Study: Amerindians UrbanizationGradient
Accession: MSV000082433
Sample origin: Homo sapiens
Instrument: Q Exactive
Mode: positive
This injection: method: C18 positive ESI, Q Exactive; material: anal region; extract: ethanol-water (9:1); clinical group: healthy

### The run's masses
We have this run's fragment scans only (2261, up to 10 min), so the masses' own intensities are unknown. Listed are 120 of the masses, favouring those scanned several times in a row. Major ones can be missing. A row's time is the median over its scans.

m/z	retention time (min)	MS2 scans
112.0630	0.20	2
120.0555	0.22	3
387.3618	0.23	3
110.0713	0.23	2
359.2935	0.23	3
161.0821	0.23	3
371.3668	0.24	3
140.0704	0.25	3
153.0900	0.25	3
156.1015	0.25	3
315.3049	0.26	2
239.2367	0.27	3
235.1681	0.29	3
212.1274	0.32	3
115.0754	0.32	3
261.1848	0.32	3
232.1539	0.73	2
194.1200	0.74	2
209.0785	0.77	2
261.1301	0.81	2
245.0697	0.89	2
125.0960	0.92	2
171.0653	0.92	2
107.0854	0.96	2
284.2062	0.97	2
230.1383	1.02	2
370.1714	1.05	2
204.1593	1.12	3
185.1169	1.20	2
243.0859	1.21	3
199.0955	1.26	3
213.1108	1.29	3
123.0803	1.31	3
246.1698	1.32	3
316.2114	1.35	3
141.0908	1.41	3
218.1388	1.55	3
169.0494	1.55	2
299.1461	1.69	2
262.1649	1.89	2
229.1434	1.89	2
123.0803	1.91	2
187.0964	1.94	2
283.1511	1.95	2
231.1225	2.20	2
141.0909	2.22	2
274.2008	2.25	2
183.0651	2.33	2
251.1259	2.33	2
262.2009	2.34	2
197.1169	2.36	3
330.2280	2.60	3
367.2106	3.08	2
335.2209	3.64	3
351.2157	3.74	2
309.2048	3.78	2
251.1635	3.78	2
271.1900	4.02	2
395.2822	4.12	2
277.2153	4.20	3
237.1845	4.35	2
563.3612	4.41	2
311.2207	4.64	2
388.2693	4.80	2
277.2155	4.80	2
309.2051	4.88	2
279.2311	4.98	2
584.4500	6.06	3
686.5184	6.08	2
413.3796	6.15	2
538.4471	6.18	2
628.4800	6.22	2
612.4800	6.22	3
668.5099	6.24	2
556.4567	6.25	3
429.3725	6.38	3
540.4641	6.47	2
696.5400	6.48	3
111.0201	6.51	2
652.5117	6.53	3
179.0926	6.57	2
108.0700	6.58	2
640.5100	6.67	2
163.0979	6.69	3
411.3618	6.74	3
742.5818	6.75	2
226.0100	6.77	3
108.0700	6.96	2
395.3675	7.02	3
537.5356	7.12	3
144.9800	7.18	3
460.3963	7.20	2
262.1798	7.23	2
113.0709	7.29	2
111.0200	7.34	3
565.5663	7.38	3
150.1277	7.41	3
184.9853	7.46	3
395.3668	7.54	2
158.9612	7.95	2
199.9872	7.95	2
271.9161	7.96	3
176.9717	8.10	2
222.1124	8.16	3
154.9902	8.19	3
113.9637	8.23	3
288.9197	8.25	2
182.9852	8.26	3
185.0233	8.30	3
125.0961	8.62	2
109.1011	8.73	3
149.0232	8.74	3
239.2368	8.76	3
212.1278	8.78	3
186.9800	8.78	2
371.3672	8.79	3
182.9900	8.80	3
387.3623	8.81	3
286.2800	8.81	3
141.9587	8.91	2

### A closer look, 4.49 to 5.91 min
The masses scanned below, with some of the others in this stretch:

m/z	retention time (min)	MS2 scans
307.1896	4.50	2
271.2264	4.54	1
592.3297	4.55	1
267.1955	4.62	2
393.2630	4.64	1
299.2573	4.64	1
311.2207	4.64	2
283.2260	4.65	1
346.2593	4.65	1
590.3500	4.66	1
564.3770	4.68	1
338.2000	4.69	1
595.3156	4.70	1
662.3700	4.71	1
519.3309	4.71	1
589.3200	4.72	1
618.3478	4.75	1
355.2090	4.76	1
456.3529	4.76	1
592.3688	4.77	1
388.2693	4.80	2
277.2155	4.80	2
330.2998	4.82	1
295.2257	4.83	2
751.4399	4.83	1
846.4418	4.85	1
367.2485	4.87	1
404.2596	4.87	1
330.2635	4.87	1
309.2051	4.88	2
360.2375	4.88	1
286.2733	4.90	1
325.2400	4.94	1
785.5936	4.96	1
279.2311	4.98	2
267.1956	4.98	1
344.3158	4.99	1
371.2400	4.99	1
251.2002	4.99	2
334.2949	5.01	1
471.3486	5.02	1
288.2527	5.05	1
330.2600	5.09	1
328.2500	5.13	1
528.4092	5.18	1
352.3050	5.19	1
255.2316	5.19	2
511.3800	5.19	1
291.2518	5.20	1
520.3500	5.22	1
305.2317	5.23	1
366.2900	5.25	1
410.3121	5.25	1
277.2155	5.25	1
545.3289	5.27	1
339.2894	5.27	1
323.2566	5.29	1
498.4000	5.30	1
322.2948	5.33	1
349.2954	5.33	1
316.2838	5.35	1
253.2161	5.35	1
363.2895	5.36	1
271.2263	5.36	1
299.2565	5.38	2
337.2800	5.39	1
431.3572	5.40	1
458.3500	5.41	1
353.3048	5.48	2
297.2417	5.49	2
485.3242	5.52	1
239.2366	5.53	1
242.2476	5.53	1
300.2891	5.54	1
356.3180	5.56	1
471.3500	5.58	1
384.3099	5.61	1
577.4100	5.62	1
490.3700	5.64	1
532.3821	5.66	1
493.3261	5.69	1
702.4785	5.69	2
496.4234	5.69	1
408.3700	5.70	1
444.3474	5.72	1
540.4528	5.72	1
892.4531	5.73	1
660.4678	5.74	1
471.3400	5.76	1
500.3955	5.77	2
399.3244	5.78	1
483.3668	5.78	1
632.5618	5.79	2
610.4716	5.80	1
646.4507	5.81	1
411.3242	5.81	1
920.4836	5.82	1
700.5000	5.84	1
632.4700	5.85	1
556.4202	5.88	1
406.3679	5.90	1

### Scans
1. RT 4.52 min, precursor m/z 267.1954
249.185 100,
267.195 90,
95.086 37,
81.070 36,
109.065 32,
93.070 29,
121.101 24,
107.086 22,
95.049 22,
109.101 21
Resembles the [M+H-H2O]+ spectrum of FA 18:3;O2 (m/z 293.2111); the precursor differs by -C2H2. That gives C16H27O3+. The formula is firmer than the structure.
Peak assignments:
  81.070 C6H9+
  93.070 C7H9+
  95.049 C6H7O+
  95.086 C7H11+
  107.086 C8H11+
  109.065 C7H9O+
  109.101 C8H13+
  249.185 C16H25O2+
  267.195 precursor

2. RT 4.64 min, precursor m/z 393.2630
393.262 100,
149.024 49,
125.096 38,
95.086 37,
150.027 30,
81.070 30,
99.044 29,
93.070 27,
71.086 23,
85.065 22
Composition C23H37O5+; not identified further. Confidence 0.94.
Peak assignments:
  71.086 C5H11+
  81.070 C6H9+
  85.065 C5H9O+
  93.070 C7H9+
  95.086 C7H11+
  99.044 C5H7O2+
  149.024 C8H5O3+
  393.262 precursor

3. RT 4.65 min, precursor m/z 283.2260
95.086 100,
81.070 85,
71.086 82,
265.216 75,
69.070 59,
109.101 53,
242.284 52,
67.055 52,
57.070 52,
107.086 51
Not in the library, but it fragments like FA 18:3;O offset by -12.0000 = -C. That gives C17H30O3 ([M+H]+). The formula is firmer than the structure.
Peak assignments:
  57.070 C4H9+
  67.055 C5H7+
  69.070 C5H9+
  71.086 C5H11+
  81.070 C6H9+
  95.086 C7H11+
  107.086 C8H11+
  109.101 C8H13+
  265.216 C17H29O2+

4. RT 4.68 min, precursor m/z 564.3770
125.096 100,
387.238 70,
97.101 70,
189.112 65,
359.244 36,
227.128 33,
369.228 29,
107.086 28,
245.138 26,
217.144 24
Likely formula C28H50O10 ([M+NH4]+, ion C28H54NO10+). Confidence 0.95.
Peak assignments:
  97.101 C7H13+
  107.086 C8H11+
  189.112 C9H17O4+
  217.144 C11H21O4+
  227.128 C12H19O4+
  245.138 C12H21O5+
  359.244 C19H35O6+
  387.238 C20H35O7+

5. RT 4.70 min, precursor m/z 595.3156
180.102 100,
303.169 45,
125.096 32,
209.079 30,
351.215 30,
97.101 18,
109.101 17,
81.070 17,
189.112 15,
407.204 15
Small ions: 109.101 C8H13+, 97.101 C7H13+, 81.070 C6H9+.

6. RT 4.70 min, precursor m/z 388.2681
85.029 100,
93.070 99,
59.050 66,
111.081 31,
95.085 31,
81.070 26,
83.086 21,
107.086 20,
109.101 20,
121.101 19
[M+H]+ of CAR 13:1;O2, C20H37NO6 (rule-based lipid annotation).
Peak assignments:
  59.050 C3H7O+
  81.070 C6H9+
  83.086 C6H11+
  85.029 C4H5O2+
  93.070 C7H9+
  95.085 C7H11+
  107.086 C8H11+
  109.101 C8H13+
  111.081 C7H11O+

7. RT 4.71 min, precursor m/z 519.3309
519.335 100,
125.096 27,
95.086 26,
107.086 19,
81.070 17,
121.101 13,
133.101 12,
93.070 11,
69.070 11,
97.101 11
Best formula C30H46O7 as [M+H]+; not identified further.
Peak assignments:
  69.070 C5H9+
  81.070 C6H9+
  93.070 C7H9+
  95.086 C7H11+
  97.101 C7H13+
  107.086 C8H11+
  519.335 precursor

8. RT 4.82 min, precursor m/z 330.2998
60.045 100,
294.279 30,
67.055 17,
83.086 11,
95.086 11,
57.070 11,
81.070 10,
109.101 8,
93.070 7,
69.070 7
Likely formula C19H39NO3 ([M+H]+, ion C19H40NO3+). Confidence 0.93.
Candidates for C19H39NO3 [M+H]+, with the chance of each:
  Penaresidin A, CCC(C)C(O)CCCCCCCCCCC1NC(CO)C1O (6%)
  CCC(C)CC(O)CCCCCCCCCC1NC(CO)C1O (4%)
  none of these (90%)
Peak assignments:
  57.070 C4H9+
  60.045 C2H6NO+
  67.055 C5H7+
  69.070 C5H9+
  81.070 C6H9+
  83.086 C6H11+
  93.070 C7H9+
  95.086 C7H11+
  109.101 C8H13+
  294.279 C19H36NO+

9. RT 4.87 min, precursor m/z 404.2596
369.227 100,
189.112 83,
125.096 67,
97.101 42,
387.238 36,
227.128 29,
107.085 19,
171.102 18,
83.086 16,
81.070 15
Small ions: 107.085 C8H11+, 97.101 C7H13+, 83.086 C6H11+, 81.070 C6H9+.

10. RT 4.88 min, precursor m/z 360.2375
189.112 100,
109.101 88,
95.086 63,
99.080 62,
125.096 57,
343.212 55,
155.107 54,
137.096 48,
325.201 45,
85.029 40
Likely formula C18H30O6 ([M+NH4]+, ion C18H34NO6+). Confidence 0.94.
Peak assignments:
  85.029 C4H5O2+
  95.086 C7H11+
  99.080 C6H11O+
  109.101 C8H13+
  137.096 C9H13O+
  155.107 C9H15O2+
  189.112 C9H17O4+
  325.201 C18H29O5+
  343.212 C18H31O6+

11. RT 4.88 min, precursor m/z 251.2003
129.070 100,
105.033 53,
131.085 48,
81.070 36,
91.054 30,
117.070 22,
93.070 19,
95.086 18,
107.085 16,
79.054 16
Composition C16H27O2+; not identified further. Confidence 1.00.
Peak assignments:
  79.054 C6H7+
  81.070 C6H9+
  91.054 C7H7+
  93.070 C7H9+
  95.086 C7H11+
  105.033 C7H5O+
  107.085 C8H11+
  117.070 C9H9+
  129.070 C10H9+
  131.085 C10H11+

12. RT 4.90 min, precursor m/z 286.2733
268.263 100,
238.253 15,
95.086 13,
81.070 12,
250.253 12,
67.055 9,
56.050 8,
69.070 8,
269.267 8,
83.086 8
Likely formula C17H35NO2 ([M+H]+, ion C17H36NO2+). Confidence 0.95. Class: Organooxygen compounds.
Peak assignments:
  56.050 C3H6N+
  67.055 C5H7+
  69.070 C5H9+
  81.070 C6H9+
  83.086 C6H11+
  95.086 C7H11+
  238.253 C16H32N+
  250.253 C17H32N+
  268.263 C17H34NO+

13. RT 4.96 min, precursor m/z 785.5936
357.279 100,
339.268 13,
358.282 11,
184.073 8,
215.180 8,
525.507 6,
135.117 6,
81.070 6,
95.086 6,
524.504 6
Composition C48H81O8+; not identified further. Confidence 1.00.
Peak assignments:
  81.070 C6H9+
  95.086 C7H11+
  215.180 C16H23+
  339.268 C24H35O+
  357.279 C24H37O2+

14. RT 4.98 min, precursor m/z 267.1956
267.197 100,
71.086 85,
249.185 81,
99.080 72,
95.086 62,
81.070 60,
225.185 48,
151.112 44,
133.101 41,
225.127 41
Level 3: related to FA 18:2;O, with -C2H6 (-30.0470 Da). That gives C16H26O3 ([M+H]+). The link is tentative.
Peak assignments:
  71.086 C5H11+
  81.070 C6H9+
  95.086 C7H11+
  99.080 C6H11O+
  151.112 C10H15O+
  249.185 C16H25O2+
  267.197 precursor

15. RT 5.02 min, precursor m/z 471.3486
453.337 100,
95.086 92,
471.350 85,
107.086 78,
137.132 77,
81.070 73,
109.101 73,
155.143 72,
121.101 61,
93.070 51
Likely formula C30H46O4 ([M+H]+, ion C30H47O4+). Confidence 0.81.
Candidates for C30H46O4 [M+H]+, with the chance of each:
  CC(C)C(=O)CCC(C)C1CCC2(C)C3=C(C(=O)CC12C)C1(C)CCC(O)C(C)(C)C1CC3=O (11%)
  11-Keto-beta-boswellic acid, CC1CCC2(C)CCC3(C)C(=CC(=O)C4C5(C)CCC(O)C(C)(C(=O)O)C5CCC43C)C2C1C (4%)
  none of these (85%)
Peak assignments:
  81.070 C6H9+
  93.070 C7H9+
  95.086 C7H11+
  107.086 C8H11+
  109.101 C8H13+
  137.132 C10H17+
  155.143 C10H19O+
  453.337 C30H45O3+
  471.350 precursor

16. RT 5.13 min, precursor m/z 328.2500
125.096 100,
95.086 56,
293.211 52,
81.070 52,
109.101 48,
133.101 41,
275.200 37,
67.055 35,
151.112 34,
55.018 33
Composition C18H34NO4+; not identified further. Confidence 1.00.
Peak assignments:
  55.018 C3H3O+
  67.055 C5H7+
  81.070 C6H9+
  95.086 C7H11+
  109.101 C8H13+
  151.112 C10H15O+
  275.200 C18H27O2+
  293.211 C18H29O3+

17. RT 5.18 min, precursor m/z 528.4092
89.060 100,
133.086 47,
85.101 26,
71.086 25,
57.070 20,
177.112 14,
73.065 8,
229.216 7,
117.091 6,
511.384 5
[M+NH4]+ of C26H54O9; probably CCCCCCCCCCOCCOCCOCCOCCOCCOCCOCCOCCO or a near isomer. Confidence 0.71.
Peak assignments:
  57.070 C4H9+
  71.086 C5H11+
  73.065 C4H9O+
  85.101 C6H13+
  89.060 C4H9O2+
  117.091 C6H13O2+
  177.112 C8H17O4+
  229.216 C14H29O2+
  511.384 C26H55O9+

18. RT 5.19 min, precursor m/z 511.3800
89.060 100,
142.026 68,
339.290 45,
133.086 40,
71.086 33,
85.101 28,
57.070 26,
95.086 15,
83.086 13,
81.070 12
Comes out with scan 17, and the two masses fit one molecule, C26H54O9, as [M+NH4]+ there and [M+H]+ here. So this ion is probably C26H55O9+.
Peak assignments:
  57.070 C4H9+
  71.086 C5H11+
  81.070 C6H9+
  83.086 C6H11+
  85.101 C6H13+
  89.060 C4H9O2+
  95.086 C7H11+
  142.026 C6H6O4+•

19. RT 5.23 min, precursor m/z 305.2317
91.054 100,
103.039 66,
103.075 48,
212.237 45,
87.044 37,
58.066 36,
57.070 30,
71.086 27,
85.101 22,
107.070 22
Best ion formula, uncertain: C16H33O5+. Another ion of the same compound would help confirm this. Confidence 0.73.
Peak assignments:
  57.070 C4H9+
  71.086 C5H11+
  85.101 C6H13+
  87.044 C4H7O2+
  91.054 C7H7+
  103.039 C4H7O3+
  103.075 C5H11O2+
  107.070 C4H11O3+

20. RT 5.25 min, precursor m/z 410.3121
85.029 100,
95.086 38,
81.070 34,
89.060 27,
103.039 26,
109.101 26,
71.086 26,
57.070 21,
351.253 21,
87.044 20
Likely formula C20H40O7 ([M+NH4]+, ion C20H44NO7+). A better scan would help confirm this. Confidence 0.80.
Candidates for C20H40O7 [M+NH4]+, with the chance of each:
  2-[2-[2-[2-(2-decoxyethoxy)ethoxy]ethoxy]ethoxy]acetic acid, CCCCCCCCCCOCCOCCOCCOCCOCC(=O)O (19%)
  none of these (81%)
Peak assignments:
  57.070 C4H9+
  71.086 C5H11+
  81.070 C6H9+
  85.029 C4H5O2+
  87.044 C4H7O2+
  89.060 C4H9O2+
  95.086 C7H11+
  103.039 C4H7O3+
  109.101 C8H13+

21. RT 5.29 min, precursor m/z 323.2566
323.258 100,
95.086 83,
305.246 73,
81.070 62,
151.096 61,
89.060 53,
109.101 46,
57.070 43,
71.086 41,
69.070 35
Likely formula C20H34O3 ([M+H]+, ion C20H35O3+). Confidence 0.72.
Peak assignments:
  57.070 C4H9+
  69.070 C5H9+
  71.086 C5H11+
  81.070 C6H9+
  95.086 C7H11+
  109.101 C8H13+
  305.246 C20H33O2+
  323.258 precursor

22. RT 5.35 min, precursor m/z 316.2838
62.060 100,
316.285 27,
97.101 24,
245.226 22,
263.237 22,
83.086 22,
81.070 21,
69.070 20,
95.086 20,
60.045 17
Composition C18H38NO3+; not identified further. Confidence 0.91.
Peak assignments:
  60.045 C2H6NO+
  62.060 C2H8NO+
  69.070 C5H9+
  81.070 C6H9+
  83.086 C6H11+
  95.086 C7H11+
  97.101 C7H13+
  245.226 C18H29+
  263.237 C18H31O+
  316.285 precursor

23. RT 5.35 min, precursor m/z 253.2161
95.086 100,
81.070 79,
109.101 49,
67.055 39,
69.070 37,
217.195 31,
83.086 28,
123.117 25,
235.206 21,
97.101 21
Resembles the [M+H-2H2O]+ spectrum of 8-hydroxy-8-(3-octyloxiran-2-yl)octanoic acid (CCCCCCCCC1OC1C(O)CCCCCCC(=O)O, m/z 279.2319); the precursor differs by -C2H2. Ion formula C16H29O2+. Treat the relationship as a lead only.
Peak assignments:
  67.055 C5H7+
  69.070 C5H9+
  81.070 C6H9+
  83.086 C6H11+
  95.086 C7H11+
  97.101 C7H13+
  109.101 C8H13+
  123.117 C9H15+
  217.195 C16H25+
  235.206 C16H27O+

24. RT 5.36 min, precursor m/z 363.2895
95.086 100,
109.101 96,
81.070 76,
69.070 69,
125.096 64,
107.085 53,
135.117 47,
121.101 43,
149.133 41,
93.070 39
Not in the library, but it fragments like FA 20:4 offset by +58.0419 = +C3H6O. Likely C23H38O3, observed as [M+H]+. The formula is firmer than the structure.
Peak assignments:
  69.070 C5H9+
  81.070 C6H9+
  93.070 C7H9+
  95.086 C7H11+
  107.085 C8H11+
  109.101 C8H13+
  149.133 C11H17+

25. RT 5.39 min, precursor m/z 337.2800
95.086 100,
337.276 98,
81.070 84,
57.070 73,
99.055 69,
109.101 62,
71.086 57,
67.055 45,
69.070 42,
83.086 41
Small ions: 109.101 C8H13+, 99.055 C4H7N2O+, 95.086 C7H11+, 83.086 C6H11+, 81.070 C6H9+, 71.086 C5H11+, 69.070 C5H9+, 67.055 C5H7+, 57.070 C4H9+.

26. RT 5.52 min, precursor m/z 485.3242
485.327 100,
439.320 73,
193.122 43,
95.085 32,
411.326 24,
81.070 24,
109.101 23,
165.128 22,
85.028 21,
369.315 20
Composition C30H45O5+; not identified further. Confidence 0.98.
Peak assignments:
  81.070 C6H9+
  85.028 C4H5O2+
  95.085 C7H11+
  109.101 C8H13+
  165.128 C11H17O+
  193.122 C12H17O2+
  369.315 C26H41O+
  411.326 C28H43O2+
  439.320 C29H43O3+
  485.327 precursor

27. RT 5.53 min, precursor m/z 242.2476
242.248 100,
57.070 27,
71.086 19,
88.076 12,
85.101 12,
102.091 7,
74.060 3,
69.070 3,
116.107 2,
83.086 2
Composition C15H32NO+; not identified further. Confidence 1.00.
Peak assignments:
  57.070 C4H9+
  69.070 C5H9+
  71.086 C5H11+
  74.060 C3H8NO+
  83.086 C6H11+
  85.101 C6H13+
  88.076 C4H10NO+
  102.091 C5H12NO+
  116.107 C6H14NO+
  242.248 precursor

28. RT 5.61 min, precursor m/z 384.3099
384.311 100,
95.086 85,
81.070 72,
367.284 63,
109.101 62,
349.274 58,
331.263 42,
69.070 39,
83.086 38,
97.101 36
Likely formula C22H38O4 ([M+NH4]+, ion C22H42NO4+). Confidence 0.96.
Peak assignments:
  69.070 C5H9+
  81.070 C6H9+
  83.086 C6H11+
  95.086 C7H11+
  97.101 C7H13+
  109.101 C8H13+
  331.263 C22H35O2+
  349.274 C22H37O3+
  367.284 C22H39O4+
  384.311 precursor

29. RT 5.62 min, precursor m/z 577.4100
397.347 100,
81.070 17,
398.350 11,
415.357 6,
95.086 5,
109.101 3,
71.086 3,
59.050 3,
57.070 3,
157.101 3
Likely formula C34H56O7 ([M+H]+, ion C34H57O7+). Confidence 0.96.
Candidates for C34H56O7 [M+H]+, with the chance of each:
  CC(C)C(C)CCC(C)C1CCC2C3C(=O)C=C4CC(OC5OC(CO)C(O)C(O)C5O)CCC4(C)C3CCC12C (in silico) (11%)
  CC(C)C(C)CCC(C)C1CCC2C3CC=C4CC(OC5OC(CO)C(O)C(O)C5O)CCC4(C)C3C(=O)CC12C (4%)
  none of these (85%)
Peak assignments:
  81.070 C6H9+
  95.086 C7H11+
  397.347 C28H45O+
  415.357 C28H47O2+

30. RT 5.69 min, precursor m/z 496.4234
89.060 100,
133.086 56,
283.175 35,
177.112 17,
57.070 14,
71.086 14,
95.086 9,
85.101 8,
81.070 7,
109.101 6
[M+NH4]+ of C26H54O7; a weak lead is 3,6,9,12,15,18-Hexaoxadotriacontan-1-ol, CCCCCCCCCCCCCCOCCOCCOCCOCCOCCOCCO or something close to it. Confidence 0.55.
Peak assignments:
  57.070 C4H9+
  71.086 C5H11+
  81.070 C6H9+
  85.101 C6H13+
  95.086 C7H11+
  109.101 C8H13+
  283.175 C12H27O7+

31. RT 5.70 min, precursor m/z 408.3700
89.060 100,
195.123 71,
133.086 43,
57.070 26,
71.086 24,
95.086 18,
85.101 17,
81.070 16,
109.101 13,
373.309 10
Likely formula C22H46O5 ([M+NH4]+, ion C22H50NO5+). Confidence 0.92.
Candidates for C22H46O5 [M+NH4]+, with the chance of each:
  2-[2-[2-(2-tetradecoxyethoxy)ethoxy]ethoxy]ethanol, CCCCCCCCCCCCCCOCCOCCOCCOCCO (44%)
  none of these (56%)
Peak assignments:
  57.070 C4H9+
  71.086 C5H11+
  81.070 C6H9+
  85.101 C6H13+
  95.086 C7H11+
  109.101 C8H13+
  195.123 C8H19O5+

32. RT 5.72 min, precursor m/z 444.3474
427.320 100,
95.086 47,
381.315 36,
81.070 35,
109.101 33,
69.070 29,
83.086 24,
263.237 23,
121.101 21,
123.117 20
Best ion formula, uncertain: C28H46NO3+. Another ion of the same compound would help confirm this. Confidence 0.75.
Peak assignments:
  69.070 C5H9+
  81.070 C6H9+
  83.086 C6H11+
  95.086 C7H11+
  109.101 C8H13+
  123.117 C9H15+
  263.237 C18H31O+
  381.315 C27H41O+
  427.320 C28H43O3+

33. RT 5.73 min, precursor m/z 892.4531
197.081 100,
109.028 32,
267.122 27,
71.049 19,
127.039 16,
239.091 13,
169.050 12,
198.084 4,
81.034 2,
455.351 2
Likely formula C42H66O19 ([M+NH4]+, ion C42H70NO19+). Confidence 0.97.
Candidates for C42H66O19 [M+NH4]+, with the chance of each:
  CC(=O)OC1C(OC(=O)C(C)C)C(COC(=O)C(C)C)OC1(COC(=O)C(C)C)OC1OC(COC(=O)C(C)C)C(OC(=O)C(C)C)C(OC(=O)C(C)C)C1OC(=O)C(C)C (19%)
  CC(=O)OCC1OC(OC2OC(COC(=O)C(C)C)C(OC(=O)C(C)C)C(OC(=O)C(C)C)C2OC(=O)C(C)C)C(OC(=O)C(C)C)C(OC(=O)C(C)C)C1OC(=O)C(C)C (5%)
  CC(=O)OC1C(COC(=O)C(C)C)OC(OC2OC(COC(=O)C(C)C)C(OC(=O)C(C)C)C(OC(=O)C(C)C)C2OC(=O)C(C)C)C(OC(=O)C(C)C)C1OC(=O)C(C)C (4%)
  none of these (72%)
Peak assignments:
  71.049 C4H7O+
  109.028 C6H5O2+
  127.039 C6H7O3+
  169.050 C8H9O4+
  197.081 C10H13O4+
  239.091 C12H15O5+
  267.122 C14H19O5+

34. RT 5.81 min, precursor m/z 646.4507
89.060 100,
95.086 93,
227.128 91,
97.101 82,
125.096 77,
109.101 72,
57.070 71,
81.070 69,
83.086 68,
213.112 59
Composition C34H64NO10+; not identified further. Confidence 0.92.
Peak assignments:
  57.070 C4H9+
  81.070 C6H9+
  83.086 C6H11+
  95.086 C7H11+
  97.101 C7H13+
  109.101 C8H13+
  213.112 C11H17O4+
  227.128 C12H19O4+

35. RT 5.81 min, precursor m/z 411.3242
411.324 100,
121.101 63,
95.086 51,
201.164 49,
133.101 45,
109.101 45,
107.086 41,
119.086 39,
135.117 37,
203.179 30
Composition C28H43O2+; not identified further. Confidence 1.00.
Peak assignments:
  95.086 C7H11+
  107.086 C8H11+
  109.101 C8H13+
  119.086 C9H11+
  201.164 C15H21+
  203.179 C15H23+
  411.324 precursor

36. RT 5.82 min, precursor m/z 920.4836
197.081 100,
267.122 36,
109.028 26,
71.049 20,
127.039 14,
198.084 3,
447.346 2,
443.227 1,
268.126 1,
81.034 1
Likely formula C44H70O19 ([M+NH4]+, ion C44H74NO19+). Confidence 0.83.
Candidates for C44H70O19 [M+NH4]+, with the chance of each:
  CC(C)C(=O)OCC1OC(OC2(COC(=O)C(C)C)OC(COC(=O)C(C)C)C(OC(=O)C(C)C)C2OC(=O)C(C)C)C(OC(=O)C(C)C)C(OC(=O)C(C)C)C1OC(=O)C(C)C (24%)
  CC(C)C(=O)OCC1OC(OC2OC(COC(=O)C(C)C)C(OC(=O)C(C)C)C(OC(=O)C(C)C)C2OC(=O)C(C)C)C(OC(=O)C(C)C)C(OC(=O)C(C)C)C1OC(=O)C(C)C (11%)
  CC(C)C(=O)OCC1OC(OC2C(COC(=O)C(C)C)OC(OC(=O)C(C)C)C(OC(=O)C(C)C)C2OC(=O)C(C)C)C(OC(=O)C(C)C)C(OC(=O)C(C)C)C1OC(=O)C(C)C (10%)
  CCCC(=O)OCC1OC(OC2C(COC(=O)CCC)OC(OC(=O)CCC)C(OC(=O)CCC)C2OC(=O)CCC)C(OC(=O)CCC)C(OC(=O)CCC)C1OC(=O)CCC (6%)
  CCCC(=O)OCC1OC(OC2(COC(=O)CCC)OC(COC(=O)CCC)C(OC(=O)CCC)C2OC(=O)CCC)C(OC(=O)CCC)C(OC(=O)CCC)C1OC(=O)CCC (6%)
  none of these (43%)
Peak assignments:
  71.049 C4H7O+
  109.028 C6H5O2+
  127.039 C6H7O3+
  197.081 C10H13O4+
  267.122 C14H19O5+

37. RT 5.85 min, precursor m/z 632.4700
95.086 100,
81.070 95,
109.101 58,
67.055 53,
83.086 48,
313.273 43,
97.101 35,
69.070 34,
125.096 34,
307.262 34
Likely formula C34H62O9 ([M+NH4]+, ion C34H66NO9+). Confidence 0.97.
Peak assignments:
  67.055 C5H7+
  69.070 C5H9+
  81.070 C6H9+
  83.086 C6H11+
  95.086 C7H11+
  97.101 C7H13+
  109.101 C8H13+
  307.262 C20H35O2+
  313.273 C19H37O3+

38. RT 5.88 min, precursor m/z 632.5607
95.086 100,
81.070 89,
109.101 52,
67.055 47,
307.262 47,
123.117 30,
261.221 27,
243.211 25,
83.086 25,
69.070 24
Likely formula C40H70O4 ([M+NH4]+, ion C40H74NO4+). Confidence 0.79.
Candidates for C40H70O4 [M+NH4]+, with the chance of each:
  3-octadeca-9,12-dienoyloxybutyl octadeca-9,12-dienoate, CCCCCC=CCC=CCCCCCCCC(=O)OCCC(C)OC(=O)CCCCCCCC=CCC=CCCCCC (4%)
  CCCCCC=CCC=CCCCCCCCC(=O)OCC(CC)OC(=O)CCCCCCCC=CCC=CCCCCC (4%)
  CCCCCC=CCC=CCCCCCCCC(=O)OC(C)C(C)OC(=O)CCCCCCCC=CCC=CCCCCC (3%)
  none of these (89%)
Peak assignments:
  67.055 C5H7+
  69.070 C5H9+
  81.070 C6H9+
  83.086 C6H11+
  95.086 C7H11+
  109.101 C8H13+
  123.117 C9H15+
  243.211 C18H27+
  261.221 C18H29O+
  307.262 C20H35O2+

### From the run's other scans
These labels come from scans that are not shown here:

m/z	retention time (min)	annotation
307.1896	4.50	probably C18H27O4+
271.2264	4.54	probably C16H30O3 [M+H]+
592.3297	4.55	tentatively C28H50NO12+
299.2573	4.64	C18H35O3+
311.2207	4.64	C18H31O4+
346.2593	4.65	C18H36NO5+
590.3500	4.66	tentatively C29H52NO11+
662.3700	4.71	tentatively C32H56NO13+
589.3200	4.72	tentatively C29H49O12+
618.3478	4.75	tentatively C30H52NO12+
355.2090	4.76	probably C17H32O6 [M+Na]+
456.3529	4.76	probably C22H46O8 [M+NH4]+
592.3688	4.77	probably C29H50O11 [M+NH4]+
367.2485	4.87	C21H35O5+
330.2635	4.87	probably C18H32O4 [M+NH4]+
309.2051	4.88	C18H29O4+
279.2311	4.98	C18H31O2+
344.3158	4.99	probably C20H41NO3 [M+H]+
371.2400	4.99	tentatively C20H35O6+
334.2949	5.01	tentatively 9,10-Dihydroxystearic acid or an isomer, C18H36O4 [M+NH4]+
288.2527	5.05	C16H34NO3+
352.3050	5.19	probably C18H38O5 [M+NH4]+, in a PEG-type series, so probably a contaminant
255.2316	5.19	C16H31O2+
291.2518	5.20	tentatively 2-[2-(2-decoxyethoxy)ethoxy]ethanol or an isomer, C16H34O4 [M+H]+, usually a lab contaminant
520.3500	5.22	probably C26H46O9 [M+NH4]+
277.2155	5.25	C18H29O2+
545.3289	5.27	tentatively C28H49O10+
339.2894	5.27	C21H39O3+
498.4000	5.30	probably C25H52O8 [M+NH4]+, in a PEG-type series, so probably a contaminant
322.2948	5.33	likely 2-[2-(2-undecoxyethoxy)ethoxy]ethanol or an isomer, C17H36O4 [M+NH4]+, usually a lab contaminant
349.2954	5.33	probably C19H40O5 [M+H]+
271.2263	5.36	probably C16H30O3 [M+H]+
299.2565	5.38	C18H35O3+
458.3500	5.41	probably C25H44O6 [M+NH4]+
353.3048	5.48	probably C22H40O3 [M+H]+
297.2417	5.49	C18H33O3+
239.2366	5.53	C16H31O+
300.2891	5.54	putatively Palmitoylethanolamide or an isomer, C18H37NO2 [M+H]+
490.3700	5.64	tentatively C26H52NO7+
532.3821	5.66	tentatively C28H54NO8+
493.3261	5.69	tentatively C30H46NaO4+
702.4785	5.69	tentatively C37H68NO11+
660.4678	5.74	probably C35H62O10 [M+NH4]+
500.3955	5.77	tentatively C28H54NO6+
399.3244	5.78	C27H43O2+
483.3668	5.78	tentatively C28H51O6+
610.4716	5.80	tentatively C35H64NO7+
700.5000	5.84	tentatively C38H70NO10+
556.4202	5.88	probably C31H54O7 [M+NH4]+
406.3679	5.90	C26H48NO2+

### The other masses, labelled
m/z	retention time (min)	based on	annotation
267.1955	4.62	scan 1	C16H27O3+
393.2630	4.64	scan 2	C23H37O5+
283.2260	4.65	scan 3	probably C17H30O3 [M+H]+
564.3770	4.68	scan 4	probably C28H50O10 [M+NH4]+
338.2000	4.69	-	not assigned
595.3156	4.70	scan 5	not assigned
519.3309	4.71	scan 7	probably C30H46O7 [M+H]+
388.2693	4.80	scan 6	CAR 13:1;O2, C20H37NO6 [M+H]+
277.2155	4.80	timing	probably [M+H-2H2O]+ of the molecule that gives 330.2635 (C18H32O4)
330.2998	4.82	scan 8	probably C19H39NO3 [M+H]+
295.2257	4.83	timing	probably [M+H-H2O]+ of the molecule that gives 330.2635 (C18H32O4)
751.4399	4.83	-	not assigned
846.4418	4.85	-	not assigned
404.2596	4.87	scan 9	not assigned
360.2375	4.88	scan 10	probably C18H30O6 [M+NH4]+
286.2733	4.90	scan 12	probably C17H35NO2 [M+H]+
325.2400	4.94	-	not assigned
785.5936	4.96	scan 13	C48H81O8+
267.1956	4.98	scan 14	probably C16H26O3 [M+H]+
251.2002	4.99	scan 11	C16H27O2+
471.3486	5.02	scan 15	probably C30H46O4 [M+H]+
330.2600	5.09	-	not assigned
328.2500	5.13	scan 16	C18H34NO4+
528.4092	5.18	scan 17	likely CCCCCCCCCCOCCOCCOCCOCCOCCOCCOCCOCCO or an isomer, C26H54O9 [M+NH4]+, usually a lab contaminant
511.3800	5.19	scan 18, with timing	probably [M+H]+ of the molecule that gives 528.4092 (likely CCCCCCCCCCOCCOCCOCCOCCOCCOCCOCCOCCO or an isomer), usually a lab contaminant
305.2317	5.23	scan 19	tentatively C16H33O5+
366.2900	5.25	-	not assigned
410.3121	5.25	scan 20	probably C20H40O7 [M+NH4]+
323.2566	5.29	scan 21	probably C20H34O3 [M+H]+
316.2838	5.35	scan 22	C18H38NO3+
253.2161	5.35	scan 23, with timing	probably [M+H-H2O]+ of the molecule that gives 271.2263 (C16H30O3)
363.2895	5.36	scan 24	probably C23H38O3 [M+H]+
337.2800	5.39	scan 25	not assigned
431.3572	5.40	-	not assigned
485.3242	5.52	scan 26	C30H45O5+
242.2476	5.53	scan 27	C15H32NO+
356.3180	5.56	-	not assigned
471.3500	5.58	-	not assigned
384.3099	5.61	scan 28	probably C22H38O4 [M+NH4]+
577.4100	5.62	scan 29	probably C34H56O7 [M+H]+
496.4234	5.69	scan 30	tentatively 3,6,9,12,15,18-Hexaoxadotriacontan-1-ol or an isomer, C26H54O7 [M+NH4]+, usually a lab contaminant
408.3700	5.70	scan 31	probably C22H46O5 [M+NH4]+
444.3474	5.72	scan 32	tentatively C28H46NO3+
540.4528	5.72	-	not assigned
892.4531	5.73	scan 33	probably C42H66O19 [M+NH4]+
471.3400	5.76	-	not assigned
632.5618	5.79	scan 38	probably C40H70O4 [M+NH4]+
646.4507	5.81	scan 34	C34H64NO10+
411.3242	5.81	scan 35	C28H43O2+
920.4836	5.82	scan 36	probably C44H70O19 [M+NH4]+
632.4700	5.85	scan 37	probably C34H62O9 [M+NH4]+

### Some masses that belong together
- At 4.87 min, 3 masses probably come from one molecule, C18H32O4: 330.2635 [M+NH4]+, 295.2257 [M+H-H2O]+ and 277.2155 [M+H-2H2O]+.
- At 5.18 min, 2 masses probably come from one molecule, likely CCCCCCCCCCOCCOCCOCCOCCOCCOCCOCCOCCO or an isomer (C26H54O9), usually a lab contaminant: 528.4092 [M+NH4]+ and 511.3800 [M+H]+.
- At 5.36 min, 2 masses probably come from one molecule, C16H30O3: 271.2263 [M+H]+ and 253.2161 [M+H-H2O]+.